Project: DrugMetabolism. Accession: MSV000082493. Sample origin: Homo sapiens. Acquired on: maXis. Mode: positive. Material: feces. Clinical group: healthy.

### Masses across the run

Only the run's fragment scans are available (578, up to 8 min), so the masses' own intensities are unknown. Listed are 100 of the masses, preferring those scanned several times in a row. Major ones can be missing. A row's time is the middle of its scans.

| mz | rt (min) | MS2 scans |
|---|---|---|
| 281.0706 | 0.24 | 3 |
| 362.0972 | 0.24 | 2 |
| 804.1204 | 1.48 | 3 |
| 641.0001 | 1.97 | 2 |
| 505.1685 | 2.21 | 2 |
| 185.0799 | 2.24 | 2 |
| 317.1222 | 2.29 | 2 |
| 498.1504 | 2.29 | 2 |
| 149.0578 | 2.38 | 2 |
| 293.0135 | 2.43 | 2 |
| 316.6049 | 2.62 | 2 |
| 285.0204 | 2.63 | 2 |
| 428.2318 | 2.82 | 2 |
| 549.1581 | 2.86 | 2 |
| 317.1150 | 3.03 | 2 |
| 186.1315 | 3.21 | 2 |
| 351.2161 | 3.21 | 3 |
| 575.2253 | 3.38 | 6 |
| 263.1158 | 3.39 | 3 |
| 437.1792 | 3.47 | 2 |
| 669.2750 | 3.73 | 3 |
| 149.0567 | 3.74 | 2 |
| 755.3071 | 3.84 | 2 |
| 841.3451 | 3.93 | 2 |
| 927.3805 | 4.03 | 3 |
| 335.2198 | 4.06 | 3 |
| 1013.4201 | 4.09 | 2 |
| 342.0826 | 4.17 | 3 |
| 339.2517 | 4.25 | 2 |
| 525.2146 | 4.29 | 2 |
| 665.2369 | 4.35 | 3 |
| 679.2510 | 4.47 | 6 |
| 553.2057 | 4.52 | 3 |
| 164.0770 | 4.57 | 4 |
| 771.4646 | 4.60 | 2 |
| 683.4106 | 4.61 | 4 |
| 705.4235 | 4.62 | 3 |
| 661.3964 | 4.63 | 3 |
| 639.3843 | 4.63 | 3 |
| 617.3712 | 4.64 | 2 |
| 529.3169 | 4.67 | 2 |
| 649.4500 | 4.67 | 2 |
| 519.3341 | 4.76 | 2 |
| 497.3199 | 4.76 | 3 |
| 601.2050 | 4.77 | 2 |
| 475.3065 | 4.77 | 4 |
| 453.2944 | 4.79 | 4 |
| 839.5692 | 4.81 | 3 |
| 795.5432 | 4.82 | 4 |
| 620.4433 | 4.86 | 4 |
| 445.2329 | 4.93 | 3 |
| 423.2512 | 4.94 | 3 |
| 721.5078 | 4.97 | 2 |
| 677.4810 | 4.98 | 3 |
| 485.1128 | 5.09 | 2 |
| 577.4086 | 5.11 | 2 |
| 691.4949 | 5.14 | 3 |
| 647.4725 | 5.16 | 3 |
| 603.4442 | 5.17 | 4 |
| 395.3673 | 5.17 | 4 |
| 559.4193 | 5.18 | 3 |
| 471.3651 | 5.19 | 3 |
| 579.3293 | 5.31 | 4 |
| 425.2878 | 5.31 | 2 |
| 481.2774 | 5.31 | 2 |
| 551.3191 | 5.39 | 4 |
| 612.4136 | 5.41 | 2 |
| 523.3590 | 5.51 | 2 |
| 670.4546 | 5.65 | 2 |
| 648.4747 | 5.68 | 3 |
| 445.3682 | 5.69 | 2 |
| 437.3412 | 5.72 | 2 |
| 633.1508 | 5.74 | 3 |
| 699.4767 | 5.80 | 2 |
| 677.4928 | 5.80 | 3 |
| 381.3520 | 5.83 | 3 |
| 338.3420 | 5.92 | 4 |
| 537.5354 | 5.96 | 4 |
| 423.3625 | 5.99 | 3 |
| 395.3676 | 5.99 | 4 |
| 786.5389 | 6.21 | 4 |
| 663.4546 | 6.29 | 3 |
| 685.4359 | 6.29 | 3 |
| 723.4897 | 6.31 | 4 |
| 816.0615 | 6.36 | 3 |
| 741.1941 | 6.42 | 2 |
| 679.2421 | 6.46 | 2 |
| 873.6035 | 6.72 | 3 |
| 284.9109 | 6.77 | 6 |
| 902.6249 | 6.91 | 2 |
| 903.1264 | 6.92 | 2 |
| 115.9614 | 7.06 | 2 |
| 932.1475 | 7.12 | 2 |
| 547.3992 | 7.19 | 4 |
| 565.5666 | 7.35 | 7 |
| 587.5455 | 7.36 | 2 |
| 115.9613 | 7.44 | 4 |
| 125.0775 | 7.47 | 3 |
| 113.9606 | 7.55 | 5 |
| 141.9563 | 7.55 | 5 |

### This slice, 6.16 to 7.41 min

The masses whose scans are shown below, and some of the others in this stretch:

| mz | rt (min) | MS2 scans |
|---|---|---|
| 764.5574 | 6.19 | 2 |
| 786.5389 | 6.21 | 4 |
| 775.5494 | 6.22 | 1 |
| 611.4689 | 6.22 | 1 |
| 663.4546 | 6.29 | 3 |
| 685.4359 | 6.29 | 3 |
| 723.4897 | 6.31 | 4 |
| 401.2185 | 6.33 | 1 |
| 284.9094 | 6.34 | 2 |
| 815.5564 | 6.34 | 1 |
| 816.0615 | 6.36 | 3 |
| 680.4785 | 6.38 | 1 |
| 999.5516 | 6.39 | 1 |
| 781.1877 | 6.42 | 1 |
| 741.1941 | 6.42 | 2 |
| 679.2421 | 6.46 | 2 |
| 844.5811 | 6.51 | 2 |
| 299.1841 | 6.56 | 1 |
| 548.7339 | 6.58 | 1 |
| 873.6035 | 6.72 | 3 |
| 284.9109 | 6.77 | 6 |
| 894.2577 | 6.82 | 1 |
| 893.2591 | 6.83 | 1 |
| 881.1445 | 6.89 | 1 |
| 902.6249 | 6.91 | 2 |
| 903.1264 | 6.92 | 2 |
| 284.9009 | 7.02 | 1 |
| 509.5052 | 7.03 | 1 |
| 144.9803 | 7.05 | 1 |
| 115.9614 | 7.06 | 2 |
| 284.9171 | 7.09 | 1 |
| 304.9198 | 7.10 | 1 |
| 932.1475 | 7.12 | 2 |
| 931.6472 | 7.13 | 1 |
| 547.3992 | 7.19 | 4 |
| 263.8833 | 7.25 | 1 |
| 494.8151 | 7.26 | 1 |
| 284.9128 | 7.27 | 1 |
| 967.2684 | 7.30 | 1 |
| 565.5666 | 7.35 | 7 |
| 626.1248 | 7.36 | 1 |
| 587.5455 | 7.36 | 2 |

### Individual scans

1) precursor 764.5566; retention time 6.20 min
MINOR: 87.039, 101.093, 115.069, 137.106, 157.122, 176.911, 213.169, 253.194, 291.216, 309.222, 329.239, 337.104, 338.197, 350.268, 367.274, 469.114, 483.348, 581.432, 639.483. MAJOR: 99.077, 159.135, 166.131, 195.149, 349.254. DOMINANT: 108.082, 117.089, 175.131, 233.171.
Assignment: Tentatively the lipid HexCer 36:2;O3 (C42H79NO9, [M+Na]+). This ion alone may not settle the call. (p = 0.62)

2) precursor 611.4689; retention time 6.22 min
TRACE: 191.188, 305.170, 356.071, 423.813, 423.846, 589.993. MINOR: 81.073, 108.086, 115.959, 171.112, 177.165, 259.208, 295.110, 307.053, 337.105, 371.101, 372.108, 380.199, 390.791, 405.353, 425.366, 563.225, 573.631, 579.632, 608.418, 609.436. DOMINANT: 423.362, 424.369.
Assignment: C39H63O5+; most likely C39H62O5 as [M+H]+. No structure assigned. (p = 0.81) Likely class: Prenol lipids. A better scan would help confirm this.

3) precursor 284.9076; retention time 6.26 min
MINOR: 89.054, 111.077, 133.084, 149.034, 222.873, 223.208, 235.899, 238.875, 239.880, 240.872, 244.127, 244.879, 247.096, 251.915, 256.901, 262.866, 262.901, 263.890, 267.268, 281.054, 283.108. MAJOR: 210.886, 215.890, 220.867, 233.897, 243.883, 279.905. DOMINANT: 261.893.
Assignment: Likely inorganic or metal-containing ion. (p = 0.80)

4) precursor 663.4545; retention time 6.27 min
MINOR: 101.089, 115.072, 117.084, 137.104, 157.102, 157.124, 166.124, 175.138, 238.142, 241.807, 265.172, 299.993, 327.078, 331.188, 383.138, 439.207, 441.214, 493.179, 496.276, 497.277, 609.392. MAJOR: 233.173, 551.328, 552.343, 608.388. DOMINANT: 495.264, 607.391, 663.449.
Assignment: Fragments: 607.391 C38H56O4P+, 551.328 C34H48O4P+, 497.277 C30H42O4P+, 495.264 C30H40O4P+, 441.214 C26H34O4P+, 383.138 C22H24O4P+. [M+H]+ of C42H63O4P; best candidate, uncertain: Tris(2,4-di-tert-butylphenyl)phosphate, CC(C)(C)c1ccc(OP(=O)(Oc2ccc(C(C)(C)C)cc2C(C)(C)C)Oc2ccc(C(C)(C)C)cc2C(C)(C)C)c(C(C)(C)C)c1. (p = 0.51). Likely class: Organic phosphoric acids and derivatives.
Ranked candidates for C42H63O4P [M+H]+: Tris(2,4-di-tert-butylphenyl)phosphate, CC(C)(C)c1ccc(OP(=O)(Oc2ccc(C(C)(C)C)cc2C(C)(C)C)Oc2ccc(C(C)(C)C)cc2C(C)(C)C)c(C(C)(C)C)c1 0.51; tris(2,6-ditert-butylphenyl) phosphate, CC(C)(C)c1cccc(C(C)(C)C)c1OP(=O)(Oc1c(C(C)(C)C)cccc1C(C)(C)C)Oc1c(C(C)(C)C)cccc1C(C)(C)C 0.05; other 0.44

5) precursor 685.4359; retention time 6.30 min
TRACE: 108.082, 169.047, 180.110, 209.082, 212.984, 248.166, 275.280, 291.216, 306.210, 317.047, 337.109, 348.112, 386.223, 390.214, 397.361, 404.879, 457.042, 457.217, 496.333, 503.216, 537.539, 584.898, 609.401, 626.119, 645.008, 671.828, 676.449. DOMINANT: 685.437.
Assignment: Elutes with scan 4, and the two masses fit one molecule, C42H63O4P, as [M+H]+ there and [M+Na]+ here. So this ion is probably C42H63NaO4P+.

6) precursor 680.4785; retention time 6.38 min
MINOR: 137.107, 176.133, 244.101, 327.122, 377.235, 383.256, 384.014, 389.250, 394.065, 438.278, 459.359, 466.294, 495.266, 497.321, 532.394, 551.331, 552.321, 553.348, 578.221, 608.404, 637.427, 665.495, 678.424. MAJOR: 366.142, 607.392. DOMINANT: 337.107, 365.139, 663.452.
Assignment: Ion formula probably C42H67NO4P+. A better scan would help confirm this.

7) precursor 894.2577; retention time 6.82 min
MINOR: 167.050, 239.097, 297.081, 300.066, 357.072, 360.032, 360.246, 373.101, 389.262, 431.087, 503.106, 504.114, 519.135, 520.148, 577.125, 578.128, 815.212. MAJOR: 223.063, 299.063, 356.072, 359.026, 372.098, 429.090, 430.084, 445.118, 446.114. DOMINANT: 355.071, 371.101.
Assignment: Likely siloxane background ion. (p = 0.95)

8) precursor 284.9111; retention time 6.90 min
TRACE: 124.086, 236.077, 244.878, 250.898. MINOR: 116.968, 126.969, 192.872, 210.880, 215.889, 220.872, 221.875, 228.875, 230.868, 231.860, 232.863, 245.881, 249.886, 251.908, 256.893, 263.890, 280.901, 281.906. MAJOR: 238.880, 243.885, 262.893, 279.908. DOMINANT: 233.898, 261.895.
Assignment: Likely inorganic or metal-containing ion. A better scan would help confirm this. (p = 0.73)

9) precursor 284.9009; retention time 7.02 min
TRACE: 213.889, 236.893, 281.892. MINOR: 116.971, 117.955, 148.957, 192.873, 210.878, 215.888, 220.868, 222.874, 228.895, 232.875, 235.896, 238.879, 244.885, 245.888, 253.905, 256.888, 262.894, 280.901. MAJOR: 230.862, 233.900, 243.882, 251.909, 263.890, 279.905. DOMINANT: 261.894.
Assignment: Likely inorganic or metal-containing ion. (p = 0.80)

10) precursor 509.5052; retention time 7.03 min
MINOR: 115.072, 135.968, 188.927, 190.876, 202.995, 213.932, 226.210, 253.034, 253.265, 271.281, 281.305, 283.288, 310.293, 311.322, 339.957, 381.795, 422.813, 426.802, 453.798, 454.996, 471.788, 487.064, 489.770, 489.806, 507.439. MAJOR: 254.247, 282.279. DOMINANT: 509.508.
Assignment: Formula candidates: C32H65N2O2+ 0.11.

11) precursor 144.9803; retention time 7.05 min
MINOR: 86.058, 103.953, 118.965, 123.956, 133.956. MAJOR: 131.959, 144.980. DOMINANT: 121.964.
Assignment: Ion formula probably C2H7ClO3P+. A better scan would help confirm this. Some main peaks are unassigned, so the spectrum may be mixed.

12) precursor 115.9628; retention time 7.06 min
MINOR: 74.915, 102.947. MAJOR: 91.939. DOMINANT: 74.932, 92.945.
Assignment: Likely inorganic or metal-containing ion. (p = 0.80)

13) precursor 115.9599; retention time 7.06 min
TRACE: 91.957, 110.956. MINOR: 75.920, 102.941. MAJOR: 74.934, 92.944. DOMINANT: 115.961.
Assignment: Likely inorganic or metal-containing ion. (p = 0.80)

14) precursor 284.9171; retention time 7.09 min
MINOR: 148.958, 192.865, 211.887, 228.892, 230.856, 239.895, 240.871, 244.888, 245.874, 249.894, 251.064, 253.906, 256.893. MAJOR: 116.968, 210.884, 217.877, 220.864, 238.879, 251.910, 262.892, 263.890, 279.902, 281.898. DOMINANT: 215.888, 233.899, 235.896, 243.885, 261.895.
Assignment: Likely inorganic or metal-containing ion. A better scan would help confirm this. (p = 0.74)

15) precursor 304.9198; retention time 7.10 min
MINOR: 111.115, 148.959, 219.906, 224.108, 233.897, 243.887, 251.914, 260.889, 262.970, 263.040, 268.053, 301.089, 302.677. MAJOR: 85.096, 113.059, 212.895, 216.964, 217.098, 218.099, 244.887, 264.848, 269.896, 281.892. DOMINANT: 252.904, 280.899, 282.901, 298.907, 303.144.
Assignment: Ion formula probably C6H7Cl2N2O4S2+. A better scan would help confirm this.

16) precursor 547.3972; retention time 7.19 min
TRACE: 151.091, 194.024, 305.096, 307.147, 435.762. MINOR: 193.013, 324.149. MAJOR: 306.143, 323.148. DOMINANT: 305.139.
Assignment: C33H55O6+; most likely C33H54O6 as [M+H]+. No structure assigned. (p = 0.94) Likely class: Benzene and substituted derivatives.

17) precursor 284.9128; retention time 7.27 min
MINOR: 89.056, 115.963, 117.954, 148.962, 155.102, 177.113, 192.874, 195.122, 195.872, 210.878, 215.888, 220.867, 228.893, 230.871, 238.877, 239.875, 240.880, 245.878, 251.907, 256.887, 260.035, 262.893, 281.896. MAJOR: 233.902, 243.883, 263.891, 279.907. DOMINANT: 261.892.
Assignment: Likely inorganic or metal-containing ion. (p = 0.80)

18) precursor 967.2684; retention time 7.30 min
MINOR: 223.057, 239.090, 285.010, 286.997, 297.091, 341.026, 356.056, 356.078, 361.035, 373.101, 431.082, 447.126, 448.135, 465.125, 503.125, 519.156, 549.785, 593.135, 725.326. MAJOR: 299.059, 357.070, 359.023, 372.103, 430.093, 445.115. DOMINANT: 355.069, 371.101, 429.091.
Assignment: Likely siloxane background ion. A better scan would help confirm this. (p = 0.92)

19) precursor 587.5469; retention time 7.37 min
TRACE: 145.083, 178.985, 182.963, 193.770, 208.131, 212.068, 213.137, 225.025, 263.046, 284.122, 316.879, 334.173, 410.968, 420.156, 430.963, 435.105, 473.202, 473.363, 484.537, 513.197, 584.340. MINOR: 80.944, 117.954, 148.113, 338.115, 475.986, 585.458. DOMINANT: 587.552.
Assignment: The ion is C36H72N2NaO2+. This ion alone may not settle the call.

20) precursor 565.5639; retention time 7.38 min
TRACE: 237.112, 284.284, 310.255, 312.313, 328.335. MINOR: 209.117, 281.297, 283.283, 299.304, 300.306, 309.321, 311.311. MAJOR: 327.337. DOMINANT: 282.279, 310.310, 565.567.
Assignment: Assigned ions: 310.310 C20H40NO+, 282.279 C18H36NO+. Likely N-[2-(hexadecanoylamino)ethyl]octadecanamide, CCCCCCCCCCCCCCCCCC(=O)NCCNC(=O)CCCCCCCCCCCCCCC or a close isomer (C36H72N2O2, [M+H]+). (p = 0.72)

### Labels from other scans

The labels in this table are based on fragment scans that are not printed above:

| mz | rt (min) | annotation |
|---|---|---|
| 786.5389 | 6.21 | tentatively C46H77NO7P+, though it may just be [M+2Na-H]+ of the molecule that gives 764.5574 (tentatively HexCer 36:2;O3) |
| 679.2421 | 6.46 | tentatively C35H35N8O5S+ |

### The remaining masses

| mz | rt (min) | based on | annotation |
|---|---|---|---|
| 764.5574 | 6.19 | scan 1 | tentatively HexCer 36:2;O3, C42H79NO9 [M+Na]+ |
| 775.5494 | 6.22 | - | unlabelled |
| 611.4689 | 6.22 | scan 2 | probably C39H62O5 [M+H]+ |
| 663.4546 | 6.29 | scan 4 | tentatively Tris(2,4-di-tert-butylphenyl)phosphate, C42H63O4P [M+H]+, usually a lab contaminant |
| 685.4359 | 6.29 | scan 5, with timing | probably [M+Na]+ of the molecule that gives 663.4546 (tentatively Tris(2,4-di-tert-butylphenyl)phosphate), usually a lab contaminant |
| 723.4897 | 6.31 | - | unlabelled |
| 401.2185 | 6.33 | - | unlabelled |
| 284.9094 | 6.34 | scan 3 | probably an inorganic or metal-containing ion |
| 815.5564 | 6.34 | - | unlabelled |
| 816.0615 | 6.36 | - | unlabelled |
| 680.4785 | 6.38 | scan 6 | tentatively C42H67NO4P+ |
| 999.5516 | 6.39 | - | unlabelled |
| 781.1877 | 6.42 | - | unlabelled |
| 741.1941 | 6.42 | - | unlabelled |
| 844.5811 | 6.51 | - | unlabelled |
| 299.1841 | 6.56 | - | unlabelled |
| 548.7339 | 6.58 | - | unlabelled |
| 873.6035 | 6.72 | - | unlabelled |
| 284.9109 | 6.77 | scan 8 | probably an inorganic or metal-containing ion |
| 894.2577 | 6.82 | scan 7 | probably a siloxane background ion |
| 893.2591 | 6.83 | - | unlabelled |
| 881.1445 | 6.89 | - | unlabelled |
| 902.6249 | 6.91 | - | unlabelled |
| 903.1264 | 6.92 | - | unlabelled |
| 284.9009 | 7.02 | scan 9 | probably an inorganic or metal-containing ion |
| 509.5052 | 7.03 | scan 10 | unlabelled |
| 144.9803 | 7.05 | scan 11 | tentatively C2H7ClO3P+ (the spectrum may be mixed) |
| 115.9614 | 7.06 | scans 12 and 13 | probably an inorganic or metal-containing ion |
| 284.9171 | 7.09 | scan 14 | probably an inorganic or metal-containing ion |
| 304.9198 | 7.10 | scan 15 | tentatively C6H7Cl2N2O4S2+ |
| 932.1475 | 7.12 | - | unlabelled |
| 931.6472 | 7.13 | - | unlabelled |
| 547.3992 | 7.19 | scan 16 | probably C33H54O6 [M+H]+ |
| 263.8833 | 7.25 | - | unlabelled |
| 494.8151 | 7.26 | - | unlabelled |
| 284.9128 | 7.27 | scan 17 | probably an inorganic or metal-containing ion |
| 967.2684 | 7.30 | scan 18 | probably a siloxane background ion |
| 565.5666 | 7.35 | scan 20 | likely N-[2-(hexadecanoylamino)ethyl]octadecanamide or an isomer, C36H72N2O2 [M+H]+, usually a lab contaminant |
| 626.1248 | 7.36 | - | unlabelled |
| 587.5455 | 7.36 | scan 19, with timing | probably [M+Na]+ of the molecule that gives 565.5666 (likely N-[2-(hexadecanoylamino)ethyl]octadecanamide or an isomer), usually a lab contaminant |

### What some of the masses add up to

- At 6.29 min, 2 masses probably come from one molecule, tentatively Tris(2,4-di-tert-butylphenyl)phosphate (C42H63O4P), usually a lab contaminant: 663.4546 [M+H]+ and 685.4359 [M+Na]+.
- At 7.35 min, 2 masses probably come from one molecule, likely N-[2-(hexadecanoylamino)ethyl]octadecanamide or an isomer (C36H72N2O2), usually a lab contaminant: 565.5666 [M+H]+ and 587.5455 [M+Na]+.